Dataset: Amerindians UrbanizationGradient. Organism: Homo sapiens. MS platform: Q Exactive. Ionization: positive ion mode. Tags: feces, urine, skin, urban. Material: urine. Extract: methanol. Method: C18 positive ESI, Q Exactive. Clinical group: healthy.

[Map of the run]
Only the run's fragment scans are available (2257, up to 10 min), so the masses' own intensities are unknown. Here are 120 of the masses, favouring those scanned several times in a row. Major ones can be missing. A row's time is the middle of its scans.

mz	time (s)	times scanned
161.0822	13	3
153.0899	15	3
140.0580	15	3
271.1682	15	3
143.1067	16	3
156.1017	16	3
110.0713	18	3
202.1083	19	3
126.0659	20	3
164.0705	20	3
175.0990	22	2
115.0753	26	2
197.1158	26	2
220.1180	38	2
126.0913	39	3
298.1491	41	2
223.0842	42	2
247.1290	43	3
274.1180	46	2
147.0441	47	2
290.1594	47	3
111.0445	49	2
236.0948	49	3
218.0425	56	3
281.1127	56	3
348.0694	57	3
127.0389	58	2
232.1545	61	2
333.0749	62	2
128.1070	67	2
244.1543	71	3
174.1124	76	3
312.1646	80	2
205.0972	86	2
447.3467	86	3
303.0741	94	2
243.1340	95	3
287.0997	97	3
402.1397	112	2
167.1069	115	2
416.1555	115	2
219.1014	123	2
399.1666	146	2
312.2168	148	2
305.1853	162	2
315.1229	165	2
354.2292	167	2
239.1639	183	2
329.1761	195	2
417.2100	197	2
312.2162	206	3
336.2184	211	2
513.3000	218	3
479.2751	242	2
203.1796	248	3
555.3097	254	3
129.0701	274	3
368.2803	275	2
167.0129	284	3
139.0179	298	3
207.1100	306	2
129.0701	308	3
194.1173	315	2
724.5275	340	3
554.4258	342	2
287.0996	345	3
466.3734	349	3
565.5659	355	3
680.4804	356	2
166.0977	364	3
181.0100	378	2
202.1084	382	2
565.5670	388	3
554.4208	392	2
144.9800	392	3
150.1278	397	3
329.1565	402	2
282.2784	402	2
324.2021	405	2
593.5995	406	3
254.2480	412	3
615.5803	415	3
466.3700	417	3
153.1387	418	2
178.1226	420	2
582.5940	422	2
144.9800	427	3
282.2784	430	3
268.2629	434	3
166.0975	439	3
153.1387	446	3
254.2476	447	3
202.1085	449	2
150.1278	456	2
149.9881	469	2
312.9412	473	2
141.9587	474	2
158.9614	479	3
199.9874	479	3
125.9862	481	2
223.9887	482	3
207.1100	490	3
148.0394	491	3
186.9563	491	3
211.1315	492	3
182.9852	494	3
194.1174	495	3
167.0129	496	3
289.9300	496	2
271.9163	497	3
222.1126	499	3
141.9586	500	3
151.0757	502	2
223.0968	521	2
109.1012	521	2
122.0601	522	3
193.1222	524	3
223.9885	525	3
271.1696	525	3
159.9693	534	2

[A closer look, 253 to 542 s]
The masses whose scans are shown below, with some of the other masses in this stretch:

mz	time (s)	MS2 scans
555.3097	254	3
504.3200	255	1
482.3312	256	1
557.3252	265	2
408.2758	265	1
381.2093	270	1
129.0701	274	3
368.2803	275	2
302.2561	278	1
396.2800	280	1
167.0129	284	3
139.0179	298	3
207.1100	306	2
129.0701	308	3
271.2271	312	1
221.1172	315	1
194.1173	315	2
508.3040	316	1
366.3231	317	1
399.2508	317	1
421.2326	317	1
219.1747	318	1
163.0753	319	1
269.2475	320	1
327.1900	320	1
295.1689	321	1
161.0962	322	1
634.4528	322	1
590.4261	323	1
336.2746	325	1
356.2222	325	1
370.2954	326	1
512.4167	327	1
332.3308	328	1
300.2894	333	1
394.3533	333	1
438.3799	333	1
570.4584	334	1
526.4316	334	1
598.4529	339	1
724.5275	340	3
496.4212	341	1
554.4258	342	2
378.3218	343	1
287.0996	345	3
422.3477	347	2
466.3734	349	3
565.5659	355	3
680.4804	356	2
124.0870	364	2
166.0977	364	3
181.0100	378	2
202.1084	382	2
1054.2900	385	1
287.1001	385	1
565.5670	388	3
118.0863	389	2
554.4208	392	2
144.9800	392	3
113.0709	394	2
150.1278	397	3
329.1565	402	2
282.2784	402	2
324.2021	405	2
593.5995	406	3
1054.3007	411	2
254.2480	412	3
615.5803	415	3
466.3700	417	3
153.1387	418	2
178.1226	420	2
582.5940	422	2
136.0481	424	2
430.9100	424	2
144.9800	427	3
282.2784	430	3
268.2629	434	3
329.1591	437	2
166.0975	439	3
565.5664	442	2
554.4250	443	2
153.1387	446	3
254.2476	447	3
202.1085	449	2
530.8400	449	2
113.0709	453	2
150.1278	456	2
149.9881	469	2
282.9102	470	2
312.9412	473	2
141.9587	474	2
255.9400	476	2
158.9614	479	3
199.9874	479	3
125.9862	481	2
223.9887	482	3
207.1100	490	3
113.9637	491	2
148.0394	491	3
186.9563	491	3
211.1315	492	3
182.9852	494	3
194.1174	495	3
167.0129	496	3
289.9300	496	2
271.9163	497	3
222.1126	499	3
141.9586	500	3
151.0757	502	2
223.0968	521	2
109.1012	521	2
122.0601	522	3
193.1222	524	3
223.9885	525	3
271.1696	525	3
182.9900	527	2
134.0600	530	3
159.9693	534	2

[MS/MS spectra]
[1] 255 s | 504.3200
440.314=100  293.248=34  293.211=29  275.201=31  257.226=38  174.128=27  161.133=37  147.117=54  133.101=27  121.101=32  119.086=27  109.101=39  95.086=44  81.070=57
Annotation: By mass alone: 174.128 C12H16N+, 161.133 C12H17+, 147.117 C11H15+, 133.101 C10H13+, 121.101 C9H13+, 119.086 C9H11+, 109.101 C8H13+, 95.086 C7H11+, 81.070 C6H9+.

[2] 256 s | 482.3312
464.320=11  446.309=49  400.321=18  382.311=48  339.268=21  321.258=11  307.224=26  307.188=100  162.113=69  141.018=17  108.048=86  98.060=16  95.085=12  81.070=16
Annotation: Losses from the precursor: H2O to 464.320, 2 H2O to 446.309. By mass alone: 162.113 C7H16NO3+, 98.060 C5H8NO+, 95.085 C7H11+, 81.070 C6H9+.

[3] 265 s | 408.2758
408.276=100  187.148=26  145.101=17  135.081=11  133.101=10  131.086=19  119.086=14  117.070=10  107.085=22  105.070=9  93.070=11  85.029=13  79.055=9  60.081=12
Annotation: CAR 16:4;O, C23H37NO5, [M+H]+; acylcarnitine by its class-specific fragments.
Peak assignments: 408.276 = C23H38NO5+ (precursor); 187.148 = C14H19+; 145.101 = C11H13+; 135.081 = C9H11O+; 133.101 = C10H13+; 131.086 = C10H11+; 119.086 = C9H11+; 117.070 = C9H9+; 107.085 = C8H11+; 105.070 = C8H9+; 93.070 = C7H9+; 85.029 = C4H5O2+; 79.055 = C6H7+; 60.081 = C3H10N+

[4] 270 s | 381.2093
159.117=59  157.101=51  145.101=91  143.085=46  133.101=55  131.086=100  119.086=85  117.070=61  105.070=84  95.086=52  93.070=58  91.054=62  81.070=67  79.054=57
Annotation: Formula candidates: C21H33O4S+ 0.86; C24H30ClN2+ 0.13. Top candidate: [M+H]+ of C21H32O4S. Assuming C21H33O4S+: peaks explained: 159.117 C12H15+, 157.101 C12H13+, 145.101 C11H13+, 143.085 C11H11+, 133.101 C10H13+, 131.086 C10H11+, 119.086 C9H11+, 117.070 C9H9+, 105.070 C8H9+, 95.086 C7H11+, 93.070 C7H9+, 91.054 C7H7+, 81.070 C6H9+, 79.054 C6H7+.

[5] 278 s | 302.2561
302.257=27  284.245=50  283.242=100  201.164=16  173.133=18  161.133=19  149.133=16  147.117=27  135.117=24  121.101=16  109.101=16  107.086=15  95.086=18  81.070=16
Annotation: Best ion formula, uncertain: C21H33O+. What was isolated is the M+1 isotope of that ion.

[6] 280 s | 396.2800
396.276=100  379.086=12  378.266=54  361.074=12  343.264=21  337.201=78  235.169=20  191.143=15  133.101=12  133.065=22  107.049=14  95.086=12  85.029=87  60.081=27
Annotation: By mass alone: 133.101 C10H13+, 107.049 C7H7O+, 95.086 C7H11+, 85.029 C4H5O2+, 60.081 C3H10N+. Commonly read as 85.029 (the acylcarnitine marker), though other structures fit.

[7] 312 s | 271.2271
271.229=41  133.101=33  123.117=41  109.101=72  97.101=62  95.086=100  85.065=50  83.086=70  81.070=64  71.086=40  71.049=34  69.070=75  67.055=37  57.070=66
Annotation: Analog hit: FA 18:2;O | [M+H]+ | delta -26.0157 | -C2H2. Formula C16H30O3, [M+H]+. Most simply C2H2 fewer, position undetermined. The scaffold is a hypothesis.
Peak assignments: 271.229 = C16H31O3+ (precursor); 133.101 = C10H13+; 123.117 = C9H15+; 109.101 = C8H13+; 97.101 = C7H13+; 95.086 = C7H11+; 85.065 = C5H9O+; 83.086 = C6H11+; 81.070 = C6H9+; 71.086 = C5H11+; 71.049 = C4H7O+; 69.070 = C5H9+; 67.055 = C5H7+; 57.070 = C4H9+

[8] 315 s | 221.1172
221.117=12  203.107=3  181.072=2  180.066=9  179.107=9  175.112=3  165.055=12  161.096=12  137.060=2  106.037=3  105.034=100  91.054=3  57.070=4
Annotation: The ion is C13H17O3+.
Peak assignments: 221.117 = C13H17O3+ (precursor); 179.107 = C11H15O2+ (C2H2O lost); 165.055 = C9H9O3+ (C4H8 lost); 161.096 = C11H13O+ (C2H4O2 lost); 105.034 = C7H5O+; 57.070 = C4H9+

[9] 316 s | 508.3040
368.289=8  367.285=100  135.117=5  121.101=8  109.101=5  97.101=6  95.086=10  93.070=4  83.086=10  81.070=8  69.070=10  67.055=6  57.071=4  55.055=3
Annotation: The ion is C24H47NO8P+.
Peak assignments: 367.285 = C22H39O4+; 135.117 = C10H15+; 121.101 = C9H13+; 109.101 = C8H13+; 97.101 = C7H13+; 95.086 = C7H11+; 83.086 = C6H11+; 81.070 = C6H9+; 69.070 = C5H9+; 67.055 = C5H7+

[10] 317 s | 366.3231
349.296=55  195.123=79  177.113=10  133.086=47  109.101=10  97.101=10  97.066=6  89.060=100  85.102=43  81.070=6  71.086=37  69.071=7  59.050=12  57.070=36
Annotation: Ion C19H44NO5+, likely [M+NH4]+ of C19H40O5; structure open. Class: Organooxygen compounds.
Candidates for C19H40O5 [M+NH4]+, with the chance of each: 2-[2-[2-(2-undecoxyethoxy)ethoxy]ethoxy]ethanol, CCCCCCCCCCCOCCOCCOCCOCCO, p=0.50; 2-[2-[2-[2-(9-methyldecoxy)ethoxy]ethoxy]ethoxy]ethanol, CC(C)CCCCCCCCOCCOCCOCCOCCO, p=0.04; none of these, p=0.46
Peak assignments: 349.296 = C19H41O5+ (NH3 lost); 195.123 = C8H19O5+; 109.101 = C8H13+; 97.101 = C7H13+; 97.066 = C6H9O+; 85.102 = C6H13+; 81.070 = C6H9+; 71.086 = C5H11+; 69.071 = C5H9+; 59.050 = C3H7O+; 57.070 = C4H9+

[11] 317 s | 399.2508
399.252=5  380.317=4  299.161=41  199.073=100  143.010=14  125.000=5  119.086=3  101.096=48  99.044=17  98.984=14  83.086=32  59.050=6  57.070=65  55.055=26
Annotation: Tri(butoxyethyl)phosphate, CCCCOCCOP(=O)(OCCOCCCC)OCCOCCCC; C18H39O7P, [M+H]+. No standard was run. Class: Organic phosphoric acids and derivatives.
Candidates for C18H39O7P [M+H]+, with the chance of each: Tri(butoxyethyl)phosphate, CCCCOCCOP(=O)(OCCOCCCC)OCCOCCCC, p=0.97; none of these, p=0.03
Peak assignments: 399.252 = C18H40O7P+ (precursor); 299.161 = C12H28O6P+ (piece *OP(=O)(OCCOCCCC)OCCOCCCC); 199.073 = C6H16O5P+; 143.010 = C2H8O5P+; 125.000 = C2H6O4P+; 101.096 = C6H13O+ (piece *CCOCCCC); 99.044 = C5H7O2+; 98.984 = H4O4P+; 83.086 = C6H11+; 59.050 = C3H7O+; 57.070 = C4H9+ (piece *CCCC); 55.055 = C4H7+

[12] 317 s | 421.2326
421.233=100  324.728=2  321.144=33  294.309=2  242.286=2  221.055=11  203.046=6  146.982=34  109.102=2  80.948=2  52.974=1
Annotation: Elutes with scan 11, and the two masses fit one molecule, C18H39O7P, as [M+H]+ there and [M+Na]+ here. So this ion is probably C18H39NaO7P+.
Candidates for C18H39O7P [M+Na]+, with the chance of each: Tri(butoxyethyl)phosphate, CCCCOCCOP(=O)(OCCOCCCC)OCCOCCCC, p=0.17; none of these, p=0.83
Peak assignments: 421.233 = C18H39NaO7P+ (precursor); 321.144 = C12H27NaO6P+; 221.055 = C6H15NaO5P+; 203.046 = C6H13NaO4P+; 146.982 = C2H5NaO4P+; 109.102 = C8H13+

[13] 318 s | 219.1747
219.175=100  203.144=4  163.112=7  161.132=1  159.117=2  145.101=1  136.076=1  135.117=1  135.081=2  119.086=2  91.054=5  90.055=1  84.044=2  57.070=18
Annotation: The ion is C15H23O+.
Peak assignments: 219.175 = C15H23O+ (precursor); 203.144 = C14H19O+ (CH4 lost); 163.112 = C11H15O+ (C4H8 lost); 161.132 = C12H17+ (C3H6O lost); 159.117 = C12H15+ (C3H8O lost); 135.117 = C10H15+ (C5H8O lost); 135.081 = C9H11O+ (C6H12 lost); 119.086 = C9H11+; 91.054 = C7H7+; 57.070 = C4H9+

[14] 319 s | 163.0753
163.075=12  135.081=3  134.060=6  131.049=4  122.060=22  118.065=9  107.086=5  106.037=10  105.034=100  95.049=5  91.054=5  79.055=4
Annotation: Ion C10H11O2+, likely [M+H]+ of C10H10O2; structure open.
Candidates for C10H10O2 [M+H]+, with the chance of each: Allyl benzoate, C=CCOC(=O)c1ccccc1, p=0.34; Benzoylacetone, CC(=O)CC(=O)c1ccccc1, p=0.20; cyclopropyl benzoate, O=C(OC1CC1)c1ccccc1, p=0.15; none of these, p=0.31
Peak assignments: 163.075 = C10H11O2+ (precursor); 107.086 = C8H11+ (C2O2 lost); 105.034 = C7H5O+ (C3H6O lost); 95.049 = C6H7O+ (C4H4O lost); 91.054 = C7H7+ (C3H4O2 lost); 79.055 = C6H7+ (C4H4O2 lost)

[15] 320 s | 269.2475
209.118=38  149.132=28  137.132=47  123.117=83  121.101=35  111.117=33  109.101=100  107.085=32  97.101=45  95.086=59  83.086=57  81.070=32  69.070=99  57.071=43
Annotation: Ion C17H33O2+, likely [M+H]+ of C17H32O2; structure open.
Candidates for C17H32O2 [M+H]+, with the chance of each: CC(O)CC1C(C)(O)CCC2C(C)(C)CCCC21C, p=0.16; none of these, p=0.84
Peak assignments: 137.132 = C10H17+; 123.117 = C9H15+; 121.101 = C9H13+; 111.117 = C8H15+; 109.101 = C8H13+; 107.085 = C8H11+; 97.101 = C7H13+; 95.086 = C7H11+; 83.086 = C6H11+; 81.070 = C6H9+; 69.070 = C5H9+; 57.071 = C4H9+

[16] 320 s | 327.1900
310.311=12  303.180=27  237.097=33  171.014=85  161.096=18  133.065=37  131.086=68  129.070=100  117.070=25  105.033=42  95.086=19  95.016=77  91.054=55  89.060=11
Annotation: By mass alone: 131.086 C10H11+, 129.070 C10H9+, 117.070 C9H9+, 95.086 C7H11+, 91.054 C7H7+, 89.060 C4H9O2+. Commonly read as 91.054 (benzyl or tropylium), though other structures fit.

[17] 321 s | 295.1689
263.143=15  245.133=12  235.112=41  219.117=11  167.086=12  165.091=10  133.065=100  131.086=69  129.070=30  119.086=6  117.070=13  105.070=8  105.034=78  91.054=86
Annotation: Ion C20H23O2+, likely [M+H]+ of C20H22O2; structure open.
Peak assignments: 263.143 = C19H19O+ (CH4O lost); 245.133 = C19H17+; 235.112 = C17H15O+ (C3H8O lost); 219.117 = C17H15+ (C3H8O2 lost); 167.086 = C13H11+; 165.091 = C10H13O2+; 133.065 = C9H9O+; 131.086 = C10H11+; 129.070 = C10H9+; 119.086 = C9H11+; 117.070 = C9H9+; 105.070 = C8H9+; 105.034 = C7H5O+; 91.054 = C7H7+

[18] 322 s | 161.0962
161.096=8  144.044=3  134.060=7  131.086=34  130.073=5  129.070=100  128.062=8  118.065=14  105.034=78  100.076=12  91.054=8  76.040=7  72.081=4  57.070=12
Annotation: The ion is C11H13O+.
Peak assignments: 161.096 = C11H13O+ (precursor); 131.086 = C10H11+ (CH2O lost); 129.070 = C10H9+ (CH4O lost); 105.034 = C7H5O+ (C4H8 lost); 91.054 = C7H7+ (C4H6O lost); 57.070 = C4H9+

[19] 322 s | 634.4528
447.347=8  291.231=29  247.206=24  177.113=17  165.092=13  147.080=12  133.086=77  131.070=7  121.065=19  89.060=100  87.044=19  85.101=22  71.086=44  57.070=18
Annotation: [M+NH4]+ of Nonoxynol-9 (C33H60O10); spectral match. CCCCCCCCCc1ccc(OCCOCCOCCOCCOCCOCCOCCOCCOCCO)cc1. Compound class: Benzenoids > Phenol ethers.
Peak assignments: 291.231 = C19H31O2+ (piece *CCOCCOc1ccc(CCCCCCCCC)cc1); 247.206 = C17H27O+ (piece *CCOc1ccc(CCCCCCCCC)cc1); 177.113 = C8H17O4+ (piece *CCOCCOCCOCCO); 165.092 = C10H13O2+; 147.080 = C10H11O+; 133.086 = C6H13O3+ (piece *CCOCCOCCO); 131.070 = C6H11O3+; 121.065 = C8H9O+; 89.060 = C4H9O2+ (piece *CCOCCO); 87.044 = C4H7O2+; 85.101 = C6H13+ (piece *CCCCCC); 71.086 = C5H11+ (piece *CCCCC); 57.070 = C4H9+ (piece *CCCC)

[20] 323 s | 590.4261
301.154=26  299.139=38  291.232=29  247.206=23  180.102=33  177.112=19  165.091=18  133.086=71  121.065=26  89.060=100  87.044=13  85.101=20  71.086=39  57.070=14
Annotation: The ion is C31H60NO9+. Class: Phenol ethers.
Peak assignments: 301.154 = C14H23NO6+•; 291.232 = C19H31O2+; 247.206 = C17H27O+; 180.102 = C10H14NO2+; 165.091 = C10H13O2+; 121.065 = C8H9O+; 87.044 = C4H7O2+; 85.101 = C6H13+; 71.086 = C5H11+; 57.070 = C4H9+

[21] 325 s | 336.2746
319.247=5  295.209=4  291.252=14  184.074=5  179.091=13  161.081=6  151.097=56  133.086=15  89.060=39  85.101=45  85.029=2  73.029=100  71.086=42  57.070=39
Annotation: Ion C17H38NO5+, likely [M+NH4]+ of C17H34O5; structure open.
Candidates for C17H34O5 [M+NH4]+, with the chance of each: CCCCCCCCCCOCCOCCOCCOC=O (in silico), p=0.19; none of these, p=0.81
Peak assignments: 319.247 = C17H35O5+ (NH3 lost); 291.252 = C16H35O4+ (CH3NO lost); 179.091 = C7H15O5+; 161.081 = C7H13O4+; 151.097 = C6H15O4+; 85.101 = C6H13+; 73.029 = C3H5O2+; 71.086 = C5H11+; 57.070 = C4H9+

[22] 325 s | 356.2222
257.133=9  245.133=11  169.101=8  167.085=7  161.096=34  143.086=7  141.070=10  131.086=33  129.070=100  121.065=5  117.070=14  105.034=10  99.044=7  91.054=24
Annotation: Ion C22H30NO3+, likely [M+NH4]+ of C22H26O3; structure open.
Peak assignments: 257.133 = C20H17+; 245.133 = C19H17+; 169.101 = C13H13+; 167.085 = C13H11+; 161.096 = C11H13O+; 143.086 = C11H11+; 141.070 = C11H9+; 131.086 = C10H11+; 129.070 = C10H9+; 121.065 = C8H9O+; 117.070 = C9H9+; 105.034 = C7H5O+; 99.044 = C5H7O2+; 91.054 = C7H7+

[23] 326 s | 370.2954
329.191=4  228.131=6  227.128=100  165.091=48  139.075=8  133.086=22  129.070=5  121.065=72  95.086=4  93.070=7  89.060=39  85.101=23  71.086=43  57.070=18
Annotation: Ion C21H40NO4+, likely [M+NH4]+ of C21H36O4; structure open. Class: Phenol ethers.
Candidates for C21H36O4 [M+NH4]+, with the chance of each: CCCCCCC(C)(C)c1ccc(OCCOCCOCCO)cc1, p=0.29; none of these, p=0.71
Peak assignments: 227.128 = C12H19O4+; 165.091 = C10H13O2+; 139.075 = C8H11O2+; 129.070 = C10H9+; 121.065 = C8H9O+; 95.086 = C7H11+; 93.070 = C7H9+; 85.101 = C6H13+; 71.086 = C5H11+; 57.070 = C4H9+

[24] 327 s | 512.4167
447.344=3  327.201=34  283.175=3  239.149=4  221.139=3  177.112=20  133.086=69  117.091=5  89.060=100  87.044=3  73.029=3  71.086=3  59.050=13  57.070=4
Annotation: Ion C26H58NO8+, likely [M+NH4]+ of C26H54O8; structure open. Class: Organooxygen compounds.
Peak assignments: 327.201 = C14H31O8+; 239.149 = C10H23O6+; 177.112 = C8H17O4+; 133.086 = C6H13O3+; 117.091 = C6H13O2+; 89.060 = C4H9O2+; 59.050 = C3H7O+

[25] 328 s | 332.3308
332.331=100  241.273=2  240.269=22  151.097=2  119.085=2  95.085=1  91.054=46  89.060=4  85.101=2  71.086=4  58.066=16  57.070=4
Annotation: Benzyl-dimethyl-tetradecylammonium, CCCCCCCCCCCCCC[N+](C)(C)Cc1ccccc1 or a close isomer (C23H42N, [M]+). Class: Benzene and substituted derivatives.
Peak assignments: 332.331 = C23H42N+ (precursor); 240.269 = C16H34N+ (C7H8 lost); 91.054 = C7H7+; 85.101 = C6H13+; 71.086 = C5H11+; 58.066 = C3H8N+; 57.070 = C4H9+

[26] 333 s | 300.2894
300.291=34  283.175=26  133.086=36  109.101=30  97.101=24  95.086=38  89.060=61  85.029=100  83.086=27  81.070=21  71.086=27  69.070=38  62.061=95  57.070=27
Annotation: Level 3: NAE 16:0 | C18H37NO2 | [M+H]+. Branching and the place of the chain on the backbone are not determined.
Peak assignments: 300.291 = C18H38NO2+ (precursor); 109.101 = C8H13+; 97.101 = C7H13+; 95.086 = C7H11+; 85.029 = C4H5O2+; 83.086 = C6H11+; 81.070 = C6H9+; 71.086 = C5H11+; 69.070 = C5H9+; 62.061 = C2H8NO+; 57.070 = C4H9+

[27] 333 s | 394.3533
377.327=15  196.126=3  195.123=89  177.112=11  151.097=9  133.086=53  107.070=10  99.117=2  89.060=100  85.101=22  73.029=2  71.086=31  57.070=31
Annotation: Ion C21H48NO5+, likely [M+NH4]+ of C21H44O5; structure open. Class: Organooxygen compounds.
Peak assignments: 377.327 = C21H45O5+ (NH3 lost); 195.123 = C8H19O5+; 151.097 = C6H15O4+; 107.070 = C4H11O3+; 85.101 = C6H13+; 71.086 = C5H11+; 57.070 = C4H9+

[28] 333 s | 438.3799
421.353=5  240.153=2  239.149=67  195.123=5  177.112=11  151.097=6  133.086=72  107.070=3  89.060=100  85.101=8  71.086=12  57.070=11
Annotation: Ion C23H52NO6+, likely [M+NH4]+ of C23H48O6; structure open. Class: Organooxygen compounds.
Candidates for C23H48O6 [M+NH4]+, with the chance of each: 2-[2-[2-[2-(2-tridecoxyethoxy)ethoxy]ethoxy]ethoxy]ethanol, CCCCCCCCCCCCCOCCOCCOCCOCCOCCO, p=0.13; CCCCCCCCCCCC(C)OCCOCCOCCOCCOCCO (in silico), p=0.08; CCCCCCCC(CCCCC)OCCOCCOCCOCCOCCO, p=0.03; none of these, p=0.76
Peak assignments: 421.353 = C23H49O6+ (NH3 lost); 239.149 = C10H23O6+; 195.123 = C8H19O5+; 151.097 = C6H15O4+; 85.101 = C6H13+; 71.086 = C5H11+; 57.070 = C4H9+

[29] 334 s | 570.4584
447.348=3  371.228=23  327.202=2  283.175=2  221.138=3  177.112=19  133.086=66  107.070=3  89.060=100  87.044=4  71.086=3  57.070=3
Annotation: Ion C29H64NO9+, likely [M+NH4]+ of C29H60O9; structure open. Class: Organooxygen compounds.
Candidates for C29H60O9 [M+NH4]+, with the chance of each: CCCCCCCCCCCC(C)OCCOCCOCCOCCOCCOCCOCCOCCO, p=0.26; CCCCCCCCCCCCCOCCOCCOCCOCCOCCOCCOCCOCCO, p=0.14; CCCCCCCCCCC(CC)OCCOCCOCCOCCOCCOCCOCCOCCO (in silico), p=0.04; CCCCCCC(CCCCCC)OCCOCCOCCOCCOCCOCCOCCOCCO (in silico), p=0.03; none of these, p=0.53
Peak assignments: 371.228 = C16H35O9+; 177.112 = C8H17O4+; 133.086 = C6H13O3+; 89.060 = C4H9O2+; 87.044 = C4H7O2+

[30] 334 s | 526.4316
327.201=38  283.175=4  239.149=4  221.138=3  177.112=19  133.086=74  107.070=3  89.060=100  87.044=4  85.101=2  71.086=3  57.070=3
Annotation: Ion C27H60NO8+, likely [M+NH4]+ of C27H56O8; structure open. Class: Organooxygen compounds.
Candidates for C27H56O8 [M+NH4]+, with the chance of each: CCCCCCCCCCCCCOCCOCCOCCOCCOCCOCCOCCO, p=0.19; CCCCCCCCCCCC(C)OCCOCCOCCOCCOCCOCCOCCO (in silico), p=0.10; none of these, p=0.71
Peak assignments: 327.201 = C14H31O8+; 87.044 = C4H7O2+

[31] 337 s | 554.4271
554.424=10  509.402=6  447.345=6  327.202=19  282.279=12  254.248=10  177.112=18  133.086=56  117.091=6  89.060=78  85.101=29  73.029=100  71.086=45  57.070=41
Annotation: Ion C28H60NO9+, likely [M+NH4]+ of C28H56O9; structure open.
Candidates for C28H56O9 [M+NH4]+, with the chance of each: CCCCCCCCCCCCCC(=O)OCCOCCOCCOCCOCCOCCOCCO, p=0.15; none of these, p=0.85
Peak assignments: 554.424 = C28H60NO9+ (precursor); 327.202 = C14H31O8+; 282.279 = C18H36NO+; 254.248 = C16H32NO+; 177.112 = C8H17O4+; 133.086 = C6H13O3+; 117.091 = C6H13O2+; 89.060 = C4H9O2+; 85.101 = C6H13+; 73.029 = C3H5O2+; 71.086 = C5H11+; 57.070 = C4H9+

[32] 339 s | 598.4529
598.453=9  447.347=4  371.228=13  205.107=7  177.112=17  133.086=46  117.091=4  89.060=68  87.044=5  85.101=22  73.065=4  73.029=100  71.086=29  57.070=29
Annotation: Ion C30H64NO10+, likely [M+NH4]+ of C30H60O10; structure open. Class: Carboxylic acids and derivatives.
Candidates for C30H60O10 [M+NH4]+, with the chance of each: CCCCCCCCCCCCCOCCOCCOCCOCCOCCOCCOCCOCCOC=O (in silico), p=0.18; CCCCCCCCCCCCCOCCOCCOCCOCCOCCOCCOCCOCCC(=O)O, p=0.04; none of these, p=0.78
Peak assignments: 598.453 = C30H64NO10+ (precursor); 371.228 = C16H35O9+; 205.107 = C9H17O5+; 177.112 = C8H17O4+; 133.086 = C6H13O3+; 89.060 = C4H9O2+; 87.044 = C4H7O2+; 85.101 = C6H13+; 73.065 = C4H9O+; 73.029 = C3H5O2+; 71.086 = C5H11+; 57.070 = C4H9+

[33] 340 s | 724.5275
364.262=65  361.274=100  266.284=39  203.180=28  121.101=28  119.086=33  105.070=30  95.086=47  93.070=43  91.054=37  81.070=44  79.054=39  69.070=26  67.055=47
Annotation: The ion is C41H75NO7P+. Class: Glycerophospholipids.
Peak assignments: 364.262 = C18H39NO4P+; 361.274 = C23H37O3+; 266.284 = C18H36N+; 203.180 = C15H23+; 121.101 = C9H13+; 119.086 = C9H11+; 105.070 = C8H9+; 95.086 = C7H11+; 93.070 = C7H9+; 91.054 = C7H7+; 81.070 = C6H9+; 79.054 = C6H7+; 69.070 = C5H9+; 67.055 = C5H7+

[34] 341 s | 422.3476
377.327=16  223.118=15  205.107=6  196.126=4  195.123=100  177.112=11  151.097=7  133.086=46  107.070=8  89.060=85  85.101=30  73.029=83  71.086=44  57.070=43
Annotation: Ion C22H48NO6+, likely [M+NH4]+ of C22H44O6; structure open. Class: Carboxylic acids and derivatives.
Candidates for C22H44O6 [M+NH4]+, with the chance of each: CCCCCCCCCCCCCOCCOCCOCCOCCOC=O (in silico), p=0.20; none of these, p=0.80
Peak assignments: 377.327 = C21H45O5+ (CH3NO lost); 223.118 = C9H19O6+; 205.107 = C9H17O5+; 195.123 = C8H19O5+; 151.097 = C6H15O4+; 107.070 = C4H11O3+; 85.101 = C6H13+; 73.029 = C3H5O2+; 71.086 = C5H11+; 57.070 = C4H9+

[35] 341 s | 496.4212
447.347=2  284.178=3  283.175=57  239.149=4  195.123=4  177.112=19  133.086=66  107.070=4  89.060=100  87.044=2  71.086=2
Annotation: Ion C26H58NO7+, likely [M+NH4]+ of C26H54O7; structure open. Class: Organooxygen compounds.
Peak assignments: 283.175 = C12H27O7+; 239.149 = C10H23O6+; 195.123 = C8H19O5+

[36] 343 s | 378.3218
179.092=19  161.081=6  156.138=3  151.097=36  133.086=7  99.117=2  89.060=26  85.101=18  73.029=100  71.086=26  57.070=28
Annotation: Ion C20H44NO5+, likely [M+NH4]+ of C20H40O5; structure open.
Candidates for C20H40O5 [M+NH4]+, with the chance of each: CCCCCCCCCCCCCOCCOCCOCCOC=O (in silico), p=0.17; none of these, p=0.83
Peak assignments: 179.092 = C7H15O5+; 161.081 = C7H13O4+; 151.097 = C6H15O4+; 85.101 = C6H13+; 73.029 = C3H5O2+; 71.086 = C5H11+; 57.070 = C4H9+

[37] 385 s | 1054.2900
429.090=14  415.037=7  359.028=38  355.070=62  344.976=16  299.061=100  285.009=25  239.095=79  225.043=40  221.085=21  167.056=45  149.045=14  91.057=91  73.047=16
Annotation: Reads as siloxane background ion.

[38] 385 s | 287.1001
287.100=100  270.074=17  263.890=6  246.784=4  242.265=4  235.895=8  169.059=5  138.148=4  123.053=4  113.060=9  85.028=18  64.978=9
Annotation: Best ion formula, uncertain: C13H16N2NaO4+.
Peak assignments: 287.100 = C13H16N2NaO4+ (precursor); 270.074 = C13H13NNaO4+ (NH3 lost); 169.059 = C5H10N2NaO3+; 123.053 = C4H8N2NaO+; 113.060 = C6H9O2+; 85.028 = C4H5O2+

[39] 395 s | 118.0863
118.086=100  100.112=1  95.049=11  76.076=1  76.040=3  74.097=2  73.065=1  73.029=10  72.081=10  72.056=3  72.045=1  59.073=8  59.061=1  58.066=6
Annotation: The ion is C5H12NO2+.
Peak assignments: 118.086 = C5H12NO2+ (precursor); 76.076 = C3H10NO+ (C2H2O lost); 76.040 = C2H6NO2+ (C3H6 lost); 74.097 = C4H12N+ (CO2 lost); 73.065 = C4H9O+ (CH3NO lost); 73.029 = C3H5O2+ (C2H7N lost); 72.081 = C4H10N+ (CH2O2 lost); 72.045 = C3H6NO+ (C2H6O lost); 58.066 = C3H8N+ (C2H4O2 lost)

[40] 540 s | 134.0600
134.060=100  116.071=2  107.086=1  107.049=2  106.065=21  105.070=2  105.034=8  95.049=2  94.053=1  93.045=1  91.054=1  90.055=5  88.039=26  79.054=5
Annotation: Ion C8H8NO+, likely [M+H]+ of C8H7NO; structure open.
Candidates, with the chance of each: 2-Oxindole, O=C1Cc2ccccc2N1 as [M+H]+, p=0.21; Mandelamide, NC(=O)C(O)c1ccccc1 as [M+H-H2O]+, p=0.05; Isoindolin-1-one, OC1=NCc2ccccc21 as [M+H]+, p=0.05; 3-hydroxyindole, Oc1c[nH]c2ccccc12 as [M+H]+, p=0.05; none of these, p=0.64
Peak assignments: 134.060 = C8H8NO+ (precursor); 107.049 = C7H7O+ (HCN lost); 106.065 = C7H8N+ (CO lost); 105.034 = C7H5O+ (CH3N lost); 95.049 = C6H7O+ (C2HN lost); 79.054 = C6H7+ (C2HNO lost)

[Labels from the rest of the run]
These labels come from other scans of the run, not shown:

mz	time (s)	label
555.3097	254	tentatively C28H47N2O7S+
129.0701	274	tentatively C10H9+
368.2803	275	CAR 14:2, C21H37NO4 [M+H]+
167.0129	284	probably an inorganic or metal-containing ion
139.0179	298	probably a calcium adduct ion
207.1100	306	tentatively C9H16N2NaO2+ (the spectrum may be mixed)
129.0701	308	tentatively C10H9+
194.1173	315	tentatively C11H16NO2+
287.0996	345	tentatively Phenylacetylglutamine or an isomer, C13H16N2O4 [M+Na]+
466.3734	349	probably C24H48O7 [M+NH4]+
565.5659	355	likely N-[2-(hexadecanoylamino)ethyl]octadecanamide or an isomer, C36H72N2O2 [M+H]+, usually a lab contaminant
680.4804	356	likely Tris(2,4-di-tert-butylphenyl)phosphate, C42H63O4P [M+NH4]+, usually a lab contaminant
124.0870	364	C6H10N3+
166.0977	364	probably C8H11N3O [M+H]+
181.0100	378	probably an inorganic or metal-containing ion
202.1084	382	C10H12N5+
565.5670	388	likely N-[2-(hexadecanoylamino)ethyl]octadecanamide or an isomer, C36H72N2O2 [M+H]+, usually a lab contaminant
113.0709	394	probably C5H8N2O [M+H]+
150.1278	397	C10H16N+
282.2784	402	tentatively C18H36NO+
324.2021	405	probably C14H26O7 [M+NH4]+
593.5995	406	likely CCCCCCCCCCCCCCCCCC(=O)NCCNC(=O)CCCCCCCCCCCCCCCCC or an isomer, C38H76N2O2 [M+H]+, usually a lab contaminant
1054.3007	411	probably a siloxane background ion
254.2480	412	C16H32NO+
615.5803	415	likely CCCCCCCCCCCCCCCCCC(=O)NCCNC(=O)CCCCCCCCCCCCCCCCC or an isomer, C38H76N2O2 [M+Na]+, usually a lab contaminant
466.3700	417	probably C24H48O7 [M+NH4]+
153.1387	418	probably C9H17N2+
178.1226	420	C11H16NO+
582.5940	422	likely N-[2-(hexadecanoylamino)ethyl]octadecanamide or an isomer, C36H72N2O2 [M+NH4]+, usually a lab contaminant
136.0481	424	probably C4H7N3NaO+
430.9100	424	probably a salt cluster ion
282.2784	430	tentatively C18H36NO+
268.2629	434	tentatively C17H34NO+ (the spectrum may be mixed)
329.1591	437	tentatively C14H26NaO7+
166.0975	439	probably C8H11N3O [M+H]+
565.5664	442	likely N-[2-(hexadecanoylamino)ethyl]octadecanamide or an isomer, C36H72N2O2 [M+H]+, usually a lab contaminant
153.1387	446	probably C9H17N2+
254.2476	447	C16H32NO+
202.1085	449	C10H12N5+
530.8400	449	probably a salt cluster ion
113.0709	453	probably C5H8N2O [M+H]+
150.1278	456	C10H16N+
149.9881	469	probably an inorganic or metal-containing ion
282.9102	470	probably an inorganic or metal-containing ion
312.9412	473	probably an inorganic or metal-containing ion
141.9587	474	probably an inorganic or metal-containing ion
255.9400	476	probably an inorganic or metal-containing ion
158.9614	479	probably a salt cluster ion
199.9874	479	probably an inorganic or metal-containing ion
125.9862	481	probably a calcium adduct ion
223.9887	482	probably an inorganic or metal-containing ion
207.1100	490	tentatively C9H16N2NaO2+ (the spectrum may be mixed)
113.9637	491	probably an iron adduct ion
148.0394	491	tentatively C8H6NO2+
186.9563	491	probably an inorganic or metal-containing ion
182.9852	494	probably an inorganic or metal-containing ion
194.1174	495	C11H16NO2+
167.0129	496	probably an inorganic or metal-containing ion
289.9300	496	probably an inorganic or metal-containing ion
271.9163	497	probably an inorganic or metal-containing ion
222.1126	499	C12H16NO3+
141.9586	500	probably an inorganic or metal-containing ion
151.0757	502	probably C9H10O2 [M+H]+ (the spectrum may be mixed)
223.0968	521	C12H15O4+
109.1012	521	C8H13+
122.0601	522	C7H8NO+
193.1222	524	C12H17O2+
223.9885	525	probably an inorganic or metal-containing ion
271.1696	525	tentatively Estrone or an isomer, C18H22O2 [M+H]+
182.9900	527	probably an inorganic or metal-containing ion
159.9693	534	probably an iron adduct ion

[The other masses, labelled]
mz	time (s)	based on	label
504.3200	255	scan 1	unknown
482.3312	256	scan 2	unknown
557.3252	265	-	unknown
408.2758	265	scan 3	CAR 16:4;O, C23H37NO5 [M+H]+
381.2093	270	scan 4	unknown
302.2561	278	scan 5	perhaps an isotope peak of C21H33O+
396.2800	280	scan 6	unknown
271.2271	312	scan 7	probably C16H30O3 [M+H]+
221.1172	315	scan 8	C13H17O3+
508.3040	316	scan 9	C24H47NO8P+
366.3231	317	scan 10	probably C19H40O5 [M+NH4]+
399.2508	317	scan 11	Tri(butoxyethyl)phosphate, C18H39O7P [M+H]+, usually a lab contaminant
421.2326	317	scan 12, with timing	probably [M+Na]+ of the molecule that gives 399.2508 (Tri(butoxyethyl)phosphate), usually a lab contaminant
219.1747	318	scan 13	C15H23O+
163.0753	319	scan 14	probably C10H10O2 [M+H]+
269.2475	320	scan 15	probably C17H32O2 [M+H]+
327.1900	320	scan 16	unknown
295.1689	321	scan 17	probably C20H22O2 [M+H]+
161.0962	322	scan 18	C11H13O+
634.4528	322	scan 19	putatively Nonoxynol-9, C33H60O10 [M+NH4]+, usually a lab contaminant
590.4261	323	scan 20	C31H60NO9+
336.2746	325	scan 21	probably C17H34O5 [M+NH4]+
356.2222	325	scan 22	probably C22H26O3 [M+NH4]+
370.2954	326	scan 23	probably C21H36O4 [M+NH4]+
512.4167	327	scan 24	probably C26H54O8 [M+NH4]+, in a PEG-type series, so probably a contaminant
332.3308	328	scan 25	Benzyl-dimethyl-tetradecylammonium or an isomer, C23H42N [M]+, usually a lab contaminant
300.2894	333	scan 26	NAE 16:0, C18H37NO2 [M+H]+
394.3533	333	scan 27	probably C21H44O5 [M+NH4]+
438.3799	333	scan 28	probably C23H48O6 [M+NH4]+
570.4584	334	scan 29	probably C29H60O9 [M+NH4]+
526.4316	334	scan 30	probably C27H56O8 [M+NH4]+
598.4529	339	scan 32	probably C30H60O10 [M+NH4]+
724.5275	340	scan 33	C41H75NO7P+
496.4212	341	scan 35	probably C26H54O7 [M+NH4]+, in a PEG-type series, so probably a contaminant
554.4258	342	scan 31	probably C28H56O9 [M+NH4]+
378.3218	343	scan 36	probably C20H40O5 [M+NH4]+
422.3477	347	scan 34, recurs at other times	probably C22H44O6 [M+NH4]+ (perhaps background, or a peak's tail)
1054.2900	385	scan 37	probably a siloxane background ion
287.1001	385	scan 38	tentatively C13H16N2NaO4+
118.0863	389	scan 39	C5H12NO2+
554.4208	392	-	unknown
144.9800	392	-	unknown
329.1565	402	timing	probably [M+Na]+ of the molecule that gives 324.2021 (C14H26O7)
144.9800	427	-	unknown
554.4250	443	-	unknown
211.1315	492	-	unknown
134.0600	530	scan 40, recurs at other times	probably C8H7NO [M+H]+ (perhaps background, or a peak's tail)

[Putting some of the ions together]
- At 317 s, 2 masses probably come from one molecule, Tri(butoxyethyl)phosphate (C18H39O7P), usually a lab contaminant: 399.2508 [M+H]+ and 421.2326 [M+Na]+.
- At 405 s, 2 masses probably come from one molecule, C14H26O7: 324.2021 [M+NH4]+ and 329.1565 [M+Na]+.